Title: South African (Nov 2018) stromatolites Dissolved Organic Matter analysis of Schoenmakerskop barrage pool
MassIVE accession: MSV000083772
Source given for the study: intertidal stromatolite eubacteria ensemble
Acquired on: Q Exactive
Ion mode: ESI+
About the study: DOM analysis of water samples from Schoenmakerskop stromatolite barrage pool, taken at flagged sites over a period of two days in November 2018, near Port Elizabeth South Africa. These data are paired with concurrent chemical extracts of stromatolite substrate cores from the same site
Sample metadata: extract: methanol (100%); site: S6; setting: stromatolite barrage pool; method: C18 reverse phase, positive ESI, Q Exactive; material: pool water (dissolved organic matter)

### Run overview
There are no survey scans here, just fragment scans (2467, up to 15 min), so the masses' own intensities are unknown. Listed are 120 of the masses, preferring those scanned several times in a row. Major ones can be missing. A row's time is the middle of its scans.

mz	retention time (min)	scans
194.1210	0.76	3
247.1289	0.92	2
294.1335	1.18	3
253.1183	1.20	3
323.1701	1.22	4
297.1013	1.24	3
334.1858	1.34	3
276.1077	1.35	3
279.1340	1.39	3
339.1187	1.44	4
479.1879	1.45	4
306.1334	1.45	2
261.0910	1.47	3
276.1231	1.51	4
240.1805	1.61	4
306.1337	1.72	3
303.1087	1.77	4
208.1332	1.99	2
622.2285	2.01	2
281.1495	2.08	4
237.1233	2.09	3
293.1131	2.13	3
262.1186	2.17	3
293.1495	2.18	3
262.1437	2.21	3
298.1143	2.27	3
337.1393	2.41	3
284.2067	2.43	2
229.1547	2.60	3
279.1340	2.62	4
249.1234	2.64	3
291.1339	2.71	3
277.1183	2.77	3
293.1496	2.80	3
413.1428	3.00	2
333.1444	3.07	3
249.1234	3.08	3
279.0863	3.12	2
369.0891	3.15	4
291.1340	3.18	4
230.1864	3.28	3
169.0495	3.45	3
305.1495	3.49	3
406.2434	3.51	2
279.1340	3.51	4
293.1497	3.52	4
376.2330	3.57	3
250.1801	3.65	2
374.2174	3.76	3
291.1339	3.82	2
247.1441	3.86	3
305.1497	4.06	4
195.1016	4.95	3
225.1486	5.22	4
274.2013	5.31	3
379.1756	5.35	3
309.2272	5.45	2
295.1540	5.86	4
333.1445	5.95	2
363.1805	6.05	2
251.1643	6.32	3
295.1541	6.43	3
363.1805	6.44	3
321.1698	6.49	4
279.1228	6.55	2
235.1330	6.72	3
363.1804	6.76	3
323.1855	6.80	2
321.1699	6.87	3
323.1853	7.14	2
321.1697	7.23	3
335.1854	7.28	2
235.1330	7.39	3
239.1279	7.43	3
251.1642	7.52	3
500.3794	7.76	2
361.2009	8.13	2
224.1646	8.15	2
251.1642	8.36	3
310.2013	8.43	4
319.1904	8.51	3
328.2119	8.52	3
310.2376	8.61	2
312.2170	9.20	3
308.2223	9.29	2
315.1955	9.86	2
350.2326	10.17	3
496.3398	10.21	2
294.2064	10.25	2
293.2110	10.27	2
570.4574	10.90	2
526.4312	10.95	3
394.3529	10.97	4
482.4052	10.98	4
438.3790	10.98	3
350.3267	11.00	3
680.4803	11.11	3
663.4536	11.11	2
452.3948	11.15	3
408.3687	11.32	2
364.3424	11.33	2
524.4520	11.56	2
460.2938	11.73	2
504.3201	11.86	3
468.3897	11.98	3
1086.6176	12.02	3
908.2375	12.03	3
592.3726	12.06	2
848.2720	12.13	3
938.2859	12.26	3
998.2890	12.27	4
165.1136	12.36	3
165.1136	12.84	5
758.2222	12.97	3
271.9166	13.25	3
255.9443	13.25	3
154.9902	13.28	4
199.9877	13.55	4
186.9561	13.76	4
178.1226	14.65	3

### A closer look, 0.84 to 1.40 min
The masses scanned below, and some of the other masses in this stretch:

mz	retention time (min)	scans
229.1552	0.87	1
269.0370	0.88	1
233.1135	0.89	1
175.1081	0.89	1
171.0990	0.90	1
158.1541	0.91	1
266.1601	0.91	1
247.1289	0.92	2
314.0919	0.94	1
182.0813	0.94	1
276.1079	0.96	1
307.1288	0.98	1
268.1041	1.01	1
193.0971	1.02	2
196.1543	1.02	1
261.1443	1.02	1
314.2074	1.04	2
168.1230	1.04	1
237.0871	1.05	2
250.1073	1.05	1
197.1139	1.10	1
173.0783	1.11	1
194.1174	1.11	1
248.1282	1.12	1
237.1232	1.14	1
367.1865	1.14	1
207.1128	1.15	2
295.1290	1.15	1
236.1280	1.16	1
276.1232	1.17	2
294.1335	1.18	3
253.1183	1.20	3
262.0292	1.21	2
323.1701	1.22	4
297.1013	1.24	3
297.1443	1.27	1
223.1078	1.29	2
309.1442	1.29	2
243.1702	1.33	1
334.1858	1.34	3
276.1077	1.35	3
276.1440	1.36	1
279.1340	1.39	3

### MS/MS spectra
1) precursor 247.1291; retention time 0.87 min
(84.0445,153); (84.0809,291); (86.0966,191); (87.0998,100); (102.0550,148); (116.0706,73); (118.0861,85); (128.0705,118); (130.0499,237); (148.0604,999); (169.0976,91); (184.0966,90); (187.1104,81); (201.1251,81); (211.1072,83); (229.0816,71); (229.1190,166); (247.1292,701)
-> C10H19N2O5+; most likely C10H18N2O5 as [M+H]+. No structure assigned. Confidence 0.98. Likely class: Carboxylic acids and derivatives.

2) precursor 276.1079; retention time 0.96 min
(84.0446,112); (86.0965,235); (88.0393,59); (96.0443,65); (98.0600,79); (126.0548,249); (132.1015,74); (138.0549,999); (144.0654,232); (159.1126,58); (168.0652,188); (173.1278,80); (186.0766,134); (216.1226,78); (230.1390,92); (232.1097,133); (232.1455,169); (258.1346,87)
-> Ion formula C11H18NO7+; adduct and structure open. Confidence 0.99.
Ranked candidates: 18% CC(O)=NC1C2OCC(O2)C(O)C1OC(C)C(=O)O as [M+H]+ | 16% N-Acetylmuramic Acid, CC(=O)NC1C(O)OC(CO)C(O)C1OC(C)C(=O)O as [M+H-H2O]+ | 66% something else

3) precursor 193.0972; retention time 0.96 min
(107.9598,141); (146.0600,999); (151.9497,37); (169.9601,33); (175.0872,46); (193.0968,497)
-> Ion formula C10H13N2O2+; adduct and structure open. Confidence 0.99.

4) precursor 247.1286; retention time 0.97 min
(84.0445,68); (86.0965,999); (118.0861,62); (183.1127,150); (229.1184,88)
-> Mass differences fit CH2O2 + H2O to 183.1127. C10H19N2O5+; most likely C10H18N2O5 as [M+H]+. No structure assigned. Confidence 0.99. Likely class: Carboxylic acids and derivatives.
Ranked candidates for C10H18N2O5 [M+H]+: 6% Leu-Asp, CC(C)CC(N)C(=O)NC(CC(=O)O)C(=O)O | 5% Ile-Asp, CCC(C)C(N)C(=O)NC(CC(=O)O)C(=O)O | 89% something else

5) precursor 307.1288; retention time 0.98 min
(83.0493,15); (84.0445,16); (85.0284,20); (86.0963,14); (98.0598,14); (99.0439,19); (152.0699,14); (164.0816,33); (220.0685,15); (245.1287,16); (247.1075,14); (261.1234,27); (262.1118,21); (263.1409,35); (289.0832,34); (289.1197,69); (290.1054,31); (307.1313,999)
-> Mass differences fit CH2O2 to 261.1234, C2H4O2 to 247.1075. Small ions: 99.0439 C5H7O2+, 86.0963 C5H12N+, 85.0284 C4H5O2+, 84.0445 C4H6NO+, 83.0493 C5H7O+. Often a marker: 86.0963 (leucine or isoleucine immonium), 84.0445 (glutamate or glutamine fragment); isomers are possible. No confident formula. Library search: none.

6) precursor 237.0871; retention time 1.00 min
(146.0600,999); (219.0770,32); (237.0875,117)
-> Ion formula C11H13N2O4+; adduct and structure open. Confidence 0.99.
Ranked candidates for C11H12N2O4 [M+H]+: 34% 3-(3-hydroxy-2-oxo-2,3-dihydro-1H-indol-3-yl)-alanine, NC(CC1(O)C(=O)Nc2ccccc21)C(=O)O | 6% O=C(O)C(Cc1c[nH]c2ccc(O)cc12)NO | 4% Formylkynurenine, NC(CC(=O)c1ccccc1NC=O)C(=O)O | 56% something else

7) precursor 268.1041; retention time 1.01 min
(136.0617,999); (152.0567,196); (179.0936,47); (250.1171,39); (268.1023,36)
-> Mass differences fit C5H8O4 to 136.0617. Tentatively Adenosine, Nc1ncnc2c1ncn2C1OC(CO)C(O)C1O (C10H13N5O4, [M+H]+). Confidence 0.66. Likely class: Purine nucleosides.
Ranked candidates for C10H13N5O4 [M+H]+: 66% Adenosine, Nc1ncnc2c1ncn2C1OC(CO)C(O)C1O | 34% something else

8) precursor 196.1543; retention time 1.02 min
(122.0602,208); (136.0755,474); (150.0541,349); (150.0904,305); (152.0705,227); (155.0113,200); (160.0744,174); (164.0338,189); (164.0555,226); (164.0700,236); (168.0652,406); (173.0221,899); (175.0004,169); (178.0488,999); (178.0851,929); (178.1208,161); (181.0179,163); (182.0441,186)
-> Tentative composition C8H22NO4+. This scan alone may not settle the call.

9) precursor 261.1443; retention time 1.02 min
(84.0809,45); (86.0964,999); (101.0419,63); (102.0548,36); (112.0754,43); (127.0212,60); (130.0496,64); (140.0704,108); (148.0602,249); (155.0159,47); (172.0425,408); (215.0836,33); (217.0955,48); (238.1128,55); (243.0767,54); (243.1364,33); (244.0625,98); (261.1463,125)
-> [M+H]+ of C11H20N2O5; a weak lead is Isoleucylglutamate, CCC(C)C(N)C(=O)NC(CCC(=O)O)C(=O)O or something close to it. Confidence 0.51.

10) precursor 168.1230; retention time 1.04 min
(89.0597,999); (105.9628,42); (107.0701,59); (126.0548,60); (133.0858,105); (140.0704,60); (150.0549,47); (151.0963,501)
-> Mass differences fit NH3 to 151.0963. [M+NH4]+ of C6H14O4, probably Triethylene glycol, OCCOCCOCCO. Confidence 0.81. Likely class: Organooxygen compounds.
Ranked candidates for C6H14O4 [M+NH4]+: 81% Triethylene glycol, OCCOCCOCCO | 19% something else

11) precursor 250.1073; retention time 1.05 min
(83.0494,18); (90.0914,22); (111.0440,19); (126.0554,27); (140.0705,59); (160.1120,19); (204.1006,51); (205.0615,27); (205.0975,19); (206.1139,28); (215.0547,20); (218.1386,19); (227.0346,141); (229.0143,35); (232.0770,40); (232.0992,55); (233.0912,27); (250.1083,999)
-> Mass differences fit CH2O2 to 204.1006. Ion formula C13H16NO4+; adduct and structure open. This scan alone may not settle the call.

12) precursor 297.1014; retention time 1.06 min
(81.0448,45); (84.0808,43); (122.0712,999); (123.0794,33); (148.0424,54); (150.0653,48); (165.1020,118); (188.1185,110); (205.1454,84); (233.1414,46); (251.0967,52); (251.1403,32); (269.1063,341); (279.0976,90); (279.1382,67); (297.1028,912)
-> Ion formula C12H17N4O3S+; adduct and structure open. Confidence 0.98. Likely class: Diazines.

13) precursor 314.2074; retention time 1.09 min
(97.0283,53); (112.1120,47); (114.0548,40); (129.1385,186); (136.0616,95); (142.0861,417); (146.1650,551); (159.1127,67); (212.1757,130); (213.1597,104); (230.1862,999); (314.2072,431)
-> Small ions: 159.1127 C7H15N2O2+, 146.1650 C7H20N3+, 142.0861 C7H12NO2+, 136.0616 C5H6N5+, 129.1385 C7H17N2+. Candidate ion formulas, none certain: C15H28N3O4+ 0.47. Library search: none.

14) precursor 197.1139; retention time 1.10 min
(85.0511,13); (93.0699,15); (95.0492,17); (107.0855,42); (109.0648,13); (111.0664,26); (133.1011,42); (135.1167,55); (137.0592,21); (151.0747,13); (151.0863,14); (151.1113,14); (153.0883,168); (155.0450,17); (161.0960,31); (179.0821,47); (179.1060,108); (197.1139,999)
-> Tentative composition C7H13N6O+. This scan alone may not settle the call.

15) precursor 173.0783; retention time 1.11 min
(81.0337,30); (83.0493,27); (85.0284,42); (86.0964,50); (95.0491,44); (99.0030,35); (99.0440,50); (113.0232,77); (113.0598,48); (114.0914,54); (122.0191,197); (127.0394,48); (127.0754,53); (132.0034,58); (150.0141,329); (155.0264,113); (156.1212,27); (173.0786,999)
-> Appears at about the same time as scan 10, and together they fit one molecule, C6H14O4, as [M+NH4]+ there and [M+Na]+ here. From this scan alone: Small ions: 127.0394 C6H7O3+, 113.0232 C5H5O3+, 99.0440 C5H7O2+. No confident formula. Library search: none.

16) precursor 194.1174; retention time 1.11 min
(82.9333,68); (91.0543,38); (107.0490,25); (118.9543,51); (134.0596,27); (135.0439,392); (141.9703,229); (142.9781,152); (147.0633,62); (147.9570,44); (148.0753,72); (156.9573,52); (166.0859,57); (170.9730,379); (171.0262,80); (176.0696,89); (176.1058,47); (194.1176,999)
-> Mass differences fit H2O to 176.1058, C2H4 to 166.0859, C2H6O to 148.0753, C3H9N to 135.0439. Ion formula C11H16NO2+; adduct and structure open. This scan alone may not settle the call.

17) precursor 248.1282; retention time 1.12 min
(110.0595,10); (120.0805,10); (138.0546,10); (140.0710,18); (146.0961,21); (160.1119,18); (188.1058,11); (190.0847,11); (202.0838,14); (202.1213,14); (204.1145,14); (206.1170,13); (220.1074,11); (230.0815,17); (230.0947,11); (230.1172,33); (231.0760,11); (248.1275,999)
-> Mass differences fit H2O to 230.1172, C2H2O to 206.1170, C2H4O2 to 188.1058. Tentative composition C14H18NO3+. Confidence 0.59.

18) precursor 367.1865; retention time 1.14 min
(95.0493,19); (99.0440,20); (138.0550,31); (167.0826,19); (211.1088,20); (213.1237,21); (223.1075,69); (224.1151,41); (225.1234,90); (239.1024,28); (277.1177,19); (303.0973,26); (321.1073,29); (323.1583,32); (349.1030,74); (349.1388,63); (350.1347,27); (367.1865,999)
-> Tentative composition C18H27N2O6+. Confidence 0.54.

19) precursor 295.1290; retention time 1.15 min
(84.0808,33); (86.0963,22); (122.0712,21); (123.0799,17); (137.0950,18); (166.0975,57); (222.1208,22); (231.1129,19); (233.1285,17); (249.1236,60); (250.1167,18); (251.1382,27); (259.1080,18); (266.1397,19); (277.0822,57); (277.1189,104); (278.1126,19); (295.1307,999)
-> Mass differences fit H2O to 277.1189, CO2 to 251.1382, CH2O2 to 249.1236, CH2O2 + H2O to 231.1129. Small ions: 166.0975 C8H12N3O+, 122.0712 C6H8N3+, 86.0963 C5H12N+, 84.0808 C5H10N+. Often a marker: 86.0963 (leucine or isoleucine immonium), 84.0808 (lysine or pipecolate immonium); isomers are possible. No confident formula. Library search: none.

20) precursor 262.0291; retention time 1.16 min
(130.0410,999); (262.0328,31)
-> Tentatively Emtricitabine carboxylic acid, Nc1nc(=O)n(C2CSC(C(=O)O)O2)cc1F (C8H8FN3O4S, [M+H]+). Confidence 0.57.
Ranked candidates for C8H8FN3O4S [M+H]+: 57% Emtricitabine carboxylic acid, Nc1nc(=O)n(C2CSC(C(=O)O)O2)cc1F | 43% something else

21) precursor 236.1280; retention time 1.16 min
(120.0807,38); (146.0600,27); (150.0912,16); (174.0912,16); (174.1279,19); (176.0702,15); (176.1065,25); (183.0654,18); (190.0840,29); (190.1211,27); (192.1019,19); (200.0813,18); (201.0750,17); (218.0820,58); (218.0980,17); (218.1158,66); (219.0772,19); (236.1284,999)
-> Mass differences fit C2H4O2 to 176.1065. Tentative composition C13H18NO3+.

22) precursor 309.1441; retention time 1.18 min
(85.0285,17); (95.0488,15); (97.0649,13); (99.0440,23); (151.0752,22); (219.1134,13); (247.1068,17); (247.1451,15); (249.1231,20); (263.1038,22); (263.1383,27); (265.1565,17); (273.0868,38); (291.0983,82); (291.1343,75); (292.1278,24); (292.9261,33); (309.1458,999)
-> Mass differences fit H2O to 291.1343, CH2O2 to 263.1383, C2H4O2 to 249.1231. C15H21N2O5+; most likely C15H20N2O5 as [M+H]+. No structure assigned. This scan alone may not settle the call. Confidence 0.72.

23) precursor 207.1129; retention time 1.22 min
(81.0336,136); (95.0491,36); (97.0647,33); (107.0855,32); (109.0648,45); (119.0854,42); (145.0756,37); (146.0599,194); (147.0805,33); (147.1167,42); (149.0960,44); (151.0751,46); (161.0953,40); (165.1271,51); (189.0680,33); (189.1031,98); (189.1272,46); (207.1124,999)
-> Ion formula C11H15N2O2+; adduct and structure open. Confidence 0.98.

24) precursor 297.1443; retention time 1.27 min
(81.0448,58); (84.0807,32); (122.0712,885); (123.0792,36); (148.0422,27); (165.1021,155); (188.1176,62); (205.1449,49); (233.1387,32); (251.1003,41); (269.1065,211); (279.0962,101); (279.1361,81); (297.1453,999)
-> Tentative composition C15H17N6O+. Confidence 0.74.

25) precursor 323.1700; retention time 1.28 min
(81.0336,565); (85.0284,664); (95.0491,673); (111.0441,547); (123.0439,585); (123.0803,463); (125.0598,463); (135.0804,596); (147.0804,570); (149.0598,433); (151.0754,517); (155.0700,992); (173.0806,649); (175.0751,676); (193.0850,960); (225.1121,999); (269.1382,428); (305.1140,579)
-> Mass differences fit 3 H2O to 269.1382. Small ions: 173.0806 C8H13O4+, 123.0439 C7H7O2+, 95.0491 C6H7O+, 85.0284 C4H5O2+, 81.0336 C5H5O+. No confident formula. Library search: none.

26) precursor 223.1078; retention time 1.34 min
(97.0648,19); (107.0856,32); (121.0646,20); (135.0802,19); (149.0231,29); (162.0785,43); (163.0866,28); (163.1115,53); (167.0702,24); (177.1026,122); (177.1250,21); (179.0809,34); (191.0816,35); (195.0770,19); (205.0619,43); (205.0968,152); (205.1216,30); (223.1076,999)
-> Ion formula C11H15N2O3+; adduct and structure open. Confidence 0.97.

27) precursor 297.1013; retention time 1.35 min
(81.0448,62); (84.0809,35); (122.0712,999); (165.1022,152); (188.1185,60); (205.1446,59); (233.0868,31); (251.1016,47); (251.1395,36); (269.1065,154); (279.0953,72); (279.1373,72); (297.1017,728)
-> Ion formula C12H17N4O3S+; adduct and structure open. Confidence 0.98. Likely class: Diazines.

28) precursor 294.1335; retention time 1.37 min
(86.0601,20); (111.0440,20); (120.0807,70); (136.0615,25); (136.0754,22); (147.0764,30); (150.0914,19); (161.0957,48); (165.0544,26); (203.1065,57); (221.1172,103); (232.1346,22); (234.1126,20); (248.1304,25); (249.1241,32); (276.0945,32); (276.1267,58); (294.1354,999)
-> Mass differences fit C2H4O2 to 234.1126. Small ions: 161.0957 C11H13O+, 147.0764 C5H11N2O3+, 136.0754 C8H10NO+, 136.0615 C5H6N5+, 120.0807 C8H10N+. Often a marker: 136.0754 (tyrosine immonium), 136.0615 (protonated adenine), 120.0807 (phenylalanine immonium); isomers are possible. No confident formula. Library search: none.

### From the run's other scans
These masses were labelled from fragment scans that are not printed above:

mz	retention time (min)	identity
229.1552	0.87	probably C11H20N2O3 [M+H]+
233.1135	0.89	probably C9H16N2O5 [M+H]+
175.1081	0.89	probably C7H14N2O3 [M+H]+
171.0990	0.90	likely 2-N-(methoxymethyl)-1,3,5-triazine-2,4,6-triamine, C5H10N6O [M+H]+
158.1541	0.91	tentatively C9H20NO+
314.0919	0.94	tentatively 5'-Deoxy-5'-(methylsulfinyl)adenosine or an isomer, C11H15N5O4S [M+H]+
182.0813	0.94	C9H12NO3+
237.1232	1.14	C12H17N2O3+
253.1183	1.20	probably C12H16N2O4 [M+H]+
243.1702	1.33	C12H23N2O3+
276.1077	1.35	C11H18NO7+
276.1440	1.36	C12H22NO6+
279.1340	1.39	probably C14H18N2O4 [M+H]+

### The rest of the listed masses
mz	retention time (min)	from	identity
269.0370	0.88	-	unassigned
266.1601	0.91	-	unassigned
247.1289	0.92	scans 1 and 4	probably C10H18N2O5 [M+H]+
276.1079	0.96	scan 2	C11H18NO7+
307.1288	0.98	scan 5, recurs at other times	unassigned (perhaps background, or a peak's tail)
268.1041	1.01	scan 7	tentatively Adenosine, C10H13N5O4 [M+H]+
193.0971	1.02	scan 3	C10H13N2O2+
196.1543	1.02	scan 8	tentatively C8H22NO4+
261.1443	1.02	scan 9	tentatively Isoleucylglutamate or an isomer, C11H20N2O5 [M+H]+
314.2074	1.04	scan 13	unassigned
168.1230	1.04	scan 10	likely Triethylene glycol, C6H14O4 [M+NH4]+, usually a lab contaminant
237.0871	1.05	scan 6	C11H13N2O4+
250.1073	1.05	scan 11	probably C13H16NO4+
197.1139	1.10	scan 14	tentatively C7H13N6O+
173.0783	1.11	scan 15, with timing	probably [M+Na]+ of the molecule that gives 168.1230 (likely Triethylene glycol), usually a lab contaminant
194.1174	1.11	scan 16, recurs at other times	probably C11H16NO2+ (perhaps background, or a peak's tail)
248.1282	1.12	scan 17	tentatively C14H18NO3+
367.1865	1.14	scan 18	tentatively C18H27N2O6+
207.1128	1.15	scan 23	C11H15N2O2+
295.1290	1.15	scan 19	unassigned
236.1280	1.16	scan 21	tentatively C13H18NO3+
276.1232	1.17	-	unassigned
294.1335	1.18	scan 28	unassigned
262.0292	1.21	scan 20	tentatively Emtricitabine carboxylic acid, C8H8FN3O4S [M+H]+
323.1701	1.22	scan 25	unassigned
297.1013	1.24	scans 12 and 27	C12H17N4O3S+
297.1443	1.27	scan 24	tentatively C15H17N6O+
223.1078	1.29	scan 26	C11H15N2O3+
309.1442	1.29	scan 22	probably C15H20N2O5 [M+H]+
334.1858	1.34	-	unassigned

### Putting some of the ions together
- At 1.04 min, 2 masses probably come from one molecule, likely Triethylene glycol (C6H14O4), usually a lab contaminant: 168.1230 [M+NH4]+ and 173.0783 [M+Na]+.